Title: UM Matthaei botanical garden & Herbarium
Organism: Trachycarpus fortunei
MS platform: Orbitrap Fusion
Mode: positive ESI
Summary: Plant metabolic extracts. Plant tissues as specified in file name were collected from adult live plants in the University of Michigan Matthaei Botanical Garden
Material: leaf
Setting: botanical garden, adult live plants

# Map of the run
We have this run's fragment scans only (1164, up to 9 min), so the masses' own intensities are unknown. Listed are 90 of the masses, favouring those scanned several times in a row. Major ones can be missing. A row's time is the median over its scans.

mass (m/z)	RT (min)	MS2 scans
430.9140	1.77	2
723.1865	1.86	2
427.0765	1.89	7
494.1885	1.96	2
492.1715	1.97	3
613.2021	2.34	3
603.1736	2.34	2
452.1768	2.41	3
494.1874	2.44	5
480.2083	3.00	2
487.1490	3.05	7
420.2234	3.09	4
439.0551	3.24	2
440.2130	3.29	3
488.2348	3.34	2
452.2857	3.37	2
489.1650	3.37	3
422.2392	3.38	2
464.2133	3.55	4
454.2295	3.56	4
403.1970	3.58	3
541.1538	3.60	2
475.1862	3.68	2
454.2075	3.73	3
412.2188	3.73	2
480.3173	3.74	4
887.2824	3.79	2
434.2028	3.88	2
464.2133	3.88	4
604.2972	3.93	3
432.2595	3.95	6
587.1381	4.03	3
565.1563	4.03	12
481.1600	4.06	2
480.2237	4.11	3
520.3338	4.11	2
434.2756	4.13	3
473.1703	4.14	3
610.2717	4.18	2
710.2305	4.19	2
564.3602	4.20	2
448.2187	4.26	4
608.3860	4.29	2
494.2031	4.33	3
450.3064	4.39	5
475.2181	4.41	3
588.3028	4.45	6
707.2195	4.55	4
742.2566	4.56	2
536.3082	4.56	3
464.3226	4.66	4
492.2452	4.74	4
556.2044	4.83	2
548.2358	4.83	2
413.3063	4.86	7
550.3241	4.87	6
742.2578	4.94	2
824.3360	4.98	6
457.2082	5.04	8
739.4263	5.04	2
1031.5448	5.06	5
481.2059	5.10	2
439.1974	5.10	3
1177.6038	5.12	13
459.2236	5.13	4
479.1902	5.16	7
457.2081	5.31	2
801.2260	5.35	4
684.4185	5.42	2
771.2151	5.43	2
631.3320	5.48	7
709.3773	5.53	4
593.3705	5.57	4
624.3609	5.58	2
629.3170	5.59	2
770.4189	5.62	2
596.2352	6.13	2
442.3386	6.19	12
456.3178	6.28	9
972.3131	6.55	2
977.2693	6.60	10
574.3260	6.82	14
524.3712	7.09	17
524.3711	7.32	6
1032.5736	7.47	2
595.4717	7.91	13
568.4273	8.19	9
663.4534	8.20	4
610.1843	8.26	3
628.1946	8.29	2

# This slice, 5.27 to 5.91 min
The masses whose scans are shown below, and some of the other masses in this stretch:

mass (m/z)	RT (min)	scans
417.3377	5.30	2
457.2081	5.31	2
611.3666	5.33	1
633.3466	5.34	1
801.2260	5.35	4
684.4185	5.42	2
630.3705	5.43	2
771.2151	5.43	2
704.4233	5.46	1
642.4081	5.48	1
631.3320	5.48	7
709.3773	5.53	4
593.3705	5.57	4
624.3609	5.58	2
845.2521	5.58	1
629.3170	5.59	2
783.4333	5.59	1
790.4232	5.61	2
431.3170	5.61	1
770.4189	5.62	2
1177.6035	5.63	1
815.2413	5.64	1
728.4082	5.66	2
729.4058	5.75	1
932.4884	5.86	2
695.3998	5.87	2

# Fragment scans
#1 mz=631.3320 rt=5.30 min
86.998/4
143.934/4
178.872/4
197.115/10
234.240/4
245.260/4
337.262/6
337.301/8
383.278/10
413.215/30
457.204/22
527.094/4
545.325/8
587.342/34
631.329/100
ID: Ion C29H52NaO13+, likely [M+Na]+ of C29H52O13; structure open.
Peak formulas, by exact mass: 197.115 = C9H18NaO3+; 413.215 = C19H34NaO8+; 457.204 = C20H34NaO10+ (C9H18O3 lost); 587.342 = C28H52NaO11+ (CO2 lost); 631.329 = precursor

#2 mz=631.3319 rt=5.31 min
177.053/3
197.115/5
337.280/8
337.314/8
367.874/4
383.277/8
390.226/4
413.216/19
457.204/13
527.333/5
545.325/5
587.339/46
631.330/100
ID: Ion C29H52NaO13+, likely [M+Na]+ of C29H52O13; structure open.
Peak formulas, by exact mass: 177.053 = C8H10NaO3+; 197.115 = C9H18NaO3+; 383.277 = C20H40NaO5+; 457.204 = C20H34NaO10+ (C9H18O3 lost); 587.339 = C28H52NaO11+ (CO2 lost); 631.330 = precursor

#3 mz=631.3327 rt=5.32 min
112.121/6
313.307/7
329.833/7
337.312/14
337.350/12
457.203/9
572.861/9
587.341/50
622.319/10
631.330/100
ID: Ion C29H52NaO13+, likely [M+Na]+ of C29H52O13; structure open. This scan alone may not settle the call.
Peak formulas, by exact mass: 337.312 = C22H41O2+; 587.341 = C28H52NaO11+ (CO2 lost); 631.330 = precursor

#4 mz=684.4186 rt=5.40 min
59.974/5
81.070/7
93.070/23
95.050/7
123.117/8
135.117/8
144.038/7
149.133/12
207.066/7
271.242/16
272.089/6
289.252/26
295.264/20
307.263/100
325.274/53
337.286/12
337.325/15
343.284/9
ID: Tentative composition C32H62NO14+.
Peak formulas, by exact mass: 81.070 = C6H9+; 93.070 = C7H9+; 95.050 = C6H7O+; 123.117 = C9H15+; 135.117 = C10H15+; 149.133 = C11H17+; 207.066 = C11H11O4+; 271.242 = C20H31+; 289.252 = C20H33O+; 295.264 = C19H35O2+; 307.263 = C20H35O2+; 325.274 = C20H37O3+; 343.284 = C20H39O4+

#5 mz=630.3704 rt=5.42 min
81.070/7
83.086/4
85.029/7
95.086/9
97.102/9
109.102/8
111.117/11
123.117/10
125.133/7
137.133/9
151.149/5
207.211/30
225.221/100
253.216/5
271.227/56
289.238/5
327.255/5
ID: Formula candidates: C28H56NO14+ 0.59. The first would be C28H52O14 as [M+NH4]+. Under C28H56NO14+: fragment formulas: 289.238 C16H33O4+, 271.227 C16H31O3+, 253.216 C16H29O2+, 225.221 C15H29O+, 207.211 C15H27+, 151.149 C11H19+, 137.133 C10H17+, 125.133 C9H17+, 123.117 C9H15+, 111.117 C8H15+, 109.102 C8H13+, 97.102 C7H13+, 95.086 C7H11+, 85.029 C4H5O2+, 83.086 C6H11+, 81.070 C6H9+. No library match.

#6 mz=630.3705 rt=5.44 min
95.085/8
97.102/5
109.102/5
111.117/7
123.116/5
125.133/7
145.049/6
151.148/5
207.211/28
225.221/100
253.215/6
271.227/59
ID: Formula candidates: C28H56NO14+ 0.65. The first would be C28H52O14 as [M+NH4]+. Under C28H56NO14+: fragments: 271.227 C16H31O3+, 253.215 C16H29O2+, 225.221 C15H29O+, 207.211 C15H27+, 151.148 C11H19+, 145.049 C6H9O4+, 125.133 C9H17+, 123.116 C9H15+, 111.117 C8H15+, 109.102 C8H13+, 97.102 C7H13+, 95.085 C7H11+. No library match.

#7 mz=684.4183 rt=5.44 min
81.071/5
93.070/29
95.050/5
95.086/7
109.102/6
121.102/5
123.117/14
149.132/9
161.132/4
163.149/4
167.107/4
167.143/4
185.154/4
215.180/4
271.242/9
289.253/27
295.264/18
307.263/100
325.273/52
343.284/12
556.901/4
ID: Tentative composition C32H62NO14+.
Peak formulas, by exact mass: 81.071 = C6H9+; 93.070 = C7H9+; 95.050 = C6H7O+; 95.086 = C7H11+; 109.102 = C8H13+; 121.102 = C9H13+; 123.117 = C9H15+; 149.132 = C11H17+; 161.132 = C12H17+; 163.149 = C12H19+; 167.107 = C10H15O2+; 167.143 = C11H19O+; 185.154 = C11H21O2+; 215.180 = C16H23+; 271.242 = C20H31+; 289.253 = C20H33O+; 295.264 = C19H35O2+; 307.263 = C20H35O2+; 325.273 = C20H37O3+; 343.284 = C20H39O4+

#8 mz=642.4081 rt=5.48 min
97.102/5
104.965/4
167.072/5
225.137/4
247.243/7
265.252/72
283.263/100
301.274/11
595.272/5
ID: No formula scored well. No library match.

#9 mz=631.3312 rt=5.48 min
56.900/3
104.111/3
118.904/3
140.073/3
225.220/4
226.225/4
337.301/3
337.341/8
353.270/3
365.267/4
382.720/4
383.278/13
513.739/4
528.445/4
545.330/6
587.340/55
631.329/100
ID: Tentative composition C29H52NaO13+. This scan alone may not settle the call.
Peak formulas, by exact mass: 353.270 = C21H37O4+; 365.267 = C20H38NaO4+; 383.278 = C20H40NaO5+; 545.330 = C26H50NaO10+ (C3H2O3 lost); 587.340 = C28H52NaO11+ (CO2 lost); 631.329 = precursor

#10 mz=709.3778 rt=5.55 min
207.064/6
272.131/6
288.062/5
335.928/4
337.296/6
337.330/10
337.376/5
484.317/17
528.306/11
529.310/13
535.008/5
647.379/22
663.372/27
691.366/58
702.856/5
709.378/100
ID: Mass differences fit H2O to 691.366, CH2O2 to 663.372. Formula candidates: C36H54N4NaO9+ 0.13. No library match.

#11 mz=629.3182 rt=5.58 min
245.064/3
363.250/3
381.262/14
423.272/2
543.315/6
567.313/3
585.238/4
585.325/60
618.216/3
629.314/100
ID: Tentative composition C29H50NaO13+. This scan alone may not settle the call.
Peak formulas, by exact mass: 245.064 = C8H14NaO7+; 363.250 = C20H36NaO4+; 381.262 = C20H38NaO5+; 423.272 = C22H40NaO6+; 543.315 = C26H48NaO10+ (C3H2O3 lost); 567.313 = C28H48NaO10+ (CH2O3 lost); 585.325 = C28H50NaO11+ (CO2 lost); 629.314 = precursor

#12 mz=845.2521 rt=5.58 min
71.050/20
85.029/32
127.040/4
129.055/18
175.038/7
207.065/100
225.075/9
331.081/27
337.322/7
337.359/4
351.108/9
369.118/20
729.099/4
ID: Tentative composition C40H45O20+.
Peak formulas, by exact mass: 71.050 = C4H7O+; 85.029 = C4H5O2+; 129.055 = C6H9O3+; 207.065 = C11H11O4+; 225.075 = C11H13O5+; 331.081 = C17H15O7+; 351.108 = C17H19O8+; 369.118 = C17H21O9+

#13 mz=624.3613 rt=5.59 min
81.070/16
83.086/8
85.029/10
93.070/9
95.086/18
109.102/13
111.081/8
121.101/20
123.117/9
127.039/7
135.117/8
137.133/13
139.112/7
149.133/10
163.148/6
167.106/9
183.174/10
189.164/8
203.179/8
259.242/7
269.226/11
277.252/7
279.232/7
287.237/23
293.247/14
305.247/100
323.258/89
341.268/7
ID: Tentative composition C29H54NO13+. Another ion of the same compound would help confirm this.
Peak formulas, by exact mass: 81.070 = C6H9+; 83.086 = C6H11+; 85.029 = C4H5O2+; 93.070 = C7H9+; 95.086 = C7H11+; 109.102 = C8H13+; 111.081 = C7H11O+; 121.101 = C9H13+; 123.117 = C9H15+; 127.039 = C6H7O3+; 135.117 = C10H15+; 137.133 = C10H17+; 139.112 = C9H15O+; 149.133 = C11H17+; 163.148 = C12H19+; 167.106 = C10H15O2+; 183.174 = C12H23O+; 189.164 = C14H21+; 203.179 = C15H23+; 259.242 = C19H31+; 269.226 = C20H29+; 277.252 = C19H33O+; 279.232 = C18H31O2+; 287.237 = C20H31O+; 293.247 = C19H33O2+; 305.247 = C20H33O2+; 323.258 = C20H35O3+; 341.268 = C20H37O4+

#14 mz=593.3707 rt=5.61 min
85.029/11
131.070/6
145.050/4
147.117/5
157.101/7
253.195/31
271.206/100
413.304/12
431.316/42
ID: Ion C33H53O9+, likely [M+H]+ of C33H52O9; structure open. Likely class: Steroids and steroid derivatives.
Peak formulas, by exact mass: 85.029 = C4H5O2+; 131.070 = C6H11O3+; 145.050 = C6H9O4+; 147.117 = C11H15+; 157.101 = C12H13+; 253.195 = C19H25+; 271.206 = C19H27O+; 413.304 = C27H41O3+ (C6H12O6 lost); 431.316 = C27H43O4+ (C6H10O5 lost)
Candidates for C33H52O9 [M+H]+, with the chance of each: nuatigenin 3-glucopyranoside, CC1C2C(CC3C4CC=C5CC(OC6OC(CO)C(O)C(O)C6O)CCC5(C)C4CCC32C)OC12CCC(C)(CO)O2 0.07; CC1C2C(CC3C4CC=C5CC(O)CCC5(C)C4CCC32C)OC12CCC(C)(COC1OC(CO)C(O)C(O)C1O)O2 0.03; not listed 0.90

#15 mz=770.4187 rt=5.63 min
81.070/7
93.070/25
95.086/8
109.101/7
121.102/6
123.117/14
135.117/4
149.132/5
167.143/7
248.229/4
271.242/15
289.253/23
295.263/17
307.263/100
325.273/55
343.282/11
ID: Fragments with one fitting formula: 167.143 C11H19O+, 149.132 C11H17+, 123.117 C9H15+, 121.102 C9H13+, 109.101 C8H13+, 95.086 C7H11+, 93.070 C7H9+, 81.070 C6H9+. No formula scored well. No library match.

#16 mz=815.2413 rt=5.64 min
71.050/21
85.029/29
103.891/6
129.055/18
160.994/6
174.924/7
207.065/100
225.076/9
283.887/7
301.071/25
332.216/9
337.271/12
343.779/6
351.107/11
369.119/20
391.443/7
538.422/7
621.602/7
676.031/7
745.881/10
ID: Tentative composition C39H43O19+.
Peak formulas, by exact mass: 71.050 = C4H7O+; 85.029 = C4H5O2+; 129.055 = C6H9O3+; 207.065 = C11H11O4+; 225.076 = C11H13O5+; 301.071 = C16H13O6+; 351.107 = C17H19O8+; 369.119 = C17H21O9+
Candidates for C39H42O19 [M+H]+, with the chance of each: Spinosin 6'''-(E)-sinapoyl ester, COc1cc(C=CC(=O)OCC2OC(OC3C(c4c(OC)cc5oc(-c6ccc(O)cc6)cc(=O)c5c4O)OC(CO)C(O)C3O)C(O)C(O)C2O)cc(OC)c1O 0.13; COc1ccc(-c2oc3cc(O)cc(O)c3c(=O)c2OC2OC(COC3OC(C)C(O)C(O)C3O)C(O)C(O)C2OC(=O)C=Cc2cc(OC)c(O)c(OC)c2)cc1 (in silico) 0.03; not listed 0.84

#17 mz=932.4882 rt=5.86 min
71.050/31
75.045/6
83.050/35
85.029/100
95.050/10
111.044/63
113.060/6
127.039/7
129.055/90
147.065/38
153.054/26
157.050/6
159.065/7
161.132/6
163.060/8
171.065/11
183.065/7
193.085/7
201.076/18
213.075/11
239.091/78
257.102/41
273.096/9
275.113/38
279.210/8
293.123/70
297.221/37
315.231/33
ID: [M+NH4]+ of C45H70O19; a weak lead is CC(=O)C1=CCC2C3CC=C4CC(OC5OC(CO)C(OC6OC(C)C(OC7OC(C)C(O)C(O)C7O)C(O)C6O)C(O)C5OC5OC(C)C(O)C(O)C5O)CCC4(C)C3CCC12C or something close to it.
Peak formulas, by exact mass: 71.050 = C4H7O+; 75.045 = C3H7O2+; 83.050 = C5H7O+; 85.029 = C4H5O2+; 95.050 = C6H7O+; 111.044 = C6H7O2+; 113.060 = C6H9O2+; 127.039 = C6H7O3+; 129.055 = C6H9O3+; 147.065 = C6H11O4+; 153.054 = C8H9O3+; 157.050 = C7H9O4+; 159.065 = C7H11O4+; 161.132 = C12H17+; 163.060 = C6H11O5+; 171.065 = C8H11O4+; 183.065 = C9H11O4+; 193.085 = C11H13O3+; 201.076 = C9H13O5+; 213.075 = C10H13O5+; 239.091 = C12H15O5+; 257.102 = C12H17O6+; 273.096 = C12H17O7+; 275.113 = C12H19O7+; 279.210 = C21H27+; 293.123 = C12H21O8+; 297.221 = C21H29O+; 315.231 = C21H31O2+
Candidates for C45H70O19 [M+NH4]+, with the chance of each: CC(=O)C1=CCC2C3CC=C4CC(OC5OC(CO)C(OC6OC(C)C(OC7OC(C)C(O)C(O)C7O)C(O)C6O)C(O)C5OC5OC(C)C(O)C(O)C5O)CCC4(C)C3CCC12C 0.20; CC(=O)C1=CCC2C3CC=C4CC(OC5OC(CO)C(OC6OC(C)C(OC7OC(C)C(OC8OC(C)C(O)C(O)C8O)C(O)C7O)C(O)C6O)C(O)C5O)CCC4(C)C3CCC12C 0.14; not listed 0.66

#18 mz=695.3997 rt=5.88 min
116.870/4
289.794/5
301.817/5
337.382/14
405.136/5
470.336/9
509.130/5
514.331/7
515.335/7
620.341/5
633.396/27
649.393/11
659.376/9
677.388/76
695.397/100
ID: Mass differences fit H2O to 677.388, 2 H2O to 659.376, CH2O2 to 649.393. Formula candidates: C32H59N2O14+ 0.18. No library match.

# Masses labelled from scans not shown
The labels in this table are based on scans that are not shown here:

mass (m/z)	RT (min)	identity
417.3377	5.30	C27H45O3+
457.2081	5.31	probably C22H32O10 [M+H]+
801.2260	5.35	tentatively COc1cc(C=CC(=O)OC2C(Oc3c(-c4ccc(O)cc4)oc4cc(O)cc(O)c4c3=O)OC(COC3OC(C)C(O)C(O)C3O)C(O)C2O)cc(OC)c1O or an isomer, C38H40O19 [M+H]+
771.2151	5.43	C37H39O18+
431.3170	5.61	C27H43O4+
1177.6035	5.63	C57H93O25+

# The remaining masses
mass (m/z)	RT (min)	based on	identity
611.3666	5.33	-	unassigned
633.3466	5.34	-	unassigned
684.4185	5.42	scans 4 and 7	tentatively C32H62NO14+
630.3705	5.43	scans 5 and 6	unassigned
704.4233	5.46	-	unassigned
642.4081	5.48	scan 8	unassigned
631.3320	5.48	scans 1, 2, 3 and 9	probably C29H52O13 [M+Na]+
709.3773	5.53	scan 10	unassigned
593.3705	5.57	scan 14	probably C33H52O9 [M+H]+
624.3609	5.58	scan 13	tentatively C29H54NO13+
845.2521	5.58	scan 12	tentatively C40H45O20+
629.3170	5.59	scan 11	tentatively C29H50NaO13+
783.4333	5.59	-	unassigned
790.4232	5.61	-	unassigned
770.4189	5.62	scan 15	unassigned
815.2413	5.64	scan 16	tentatively C39H43O19+
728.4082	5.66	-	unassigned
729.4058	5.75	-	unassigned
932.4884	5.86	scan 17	tentatively CC(=O)C1=CCC2C3CC=C4CC(OC5OC(CO)C(OC6OC(C)C(OC7OC(C)C(O)C(O)C7O)C(O)C6O)C(O)C5OC5OC(C)C(O)C(O)C5O)CCC4(C)C3CCC12C or an isomer, C45H70O19 [M+NH4]+
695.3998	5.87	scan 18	unassigned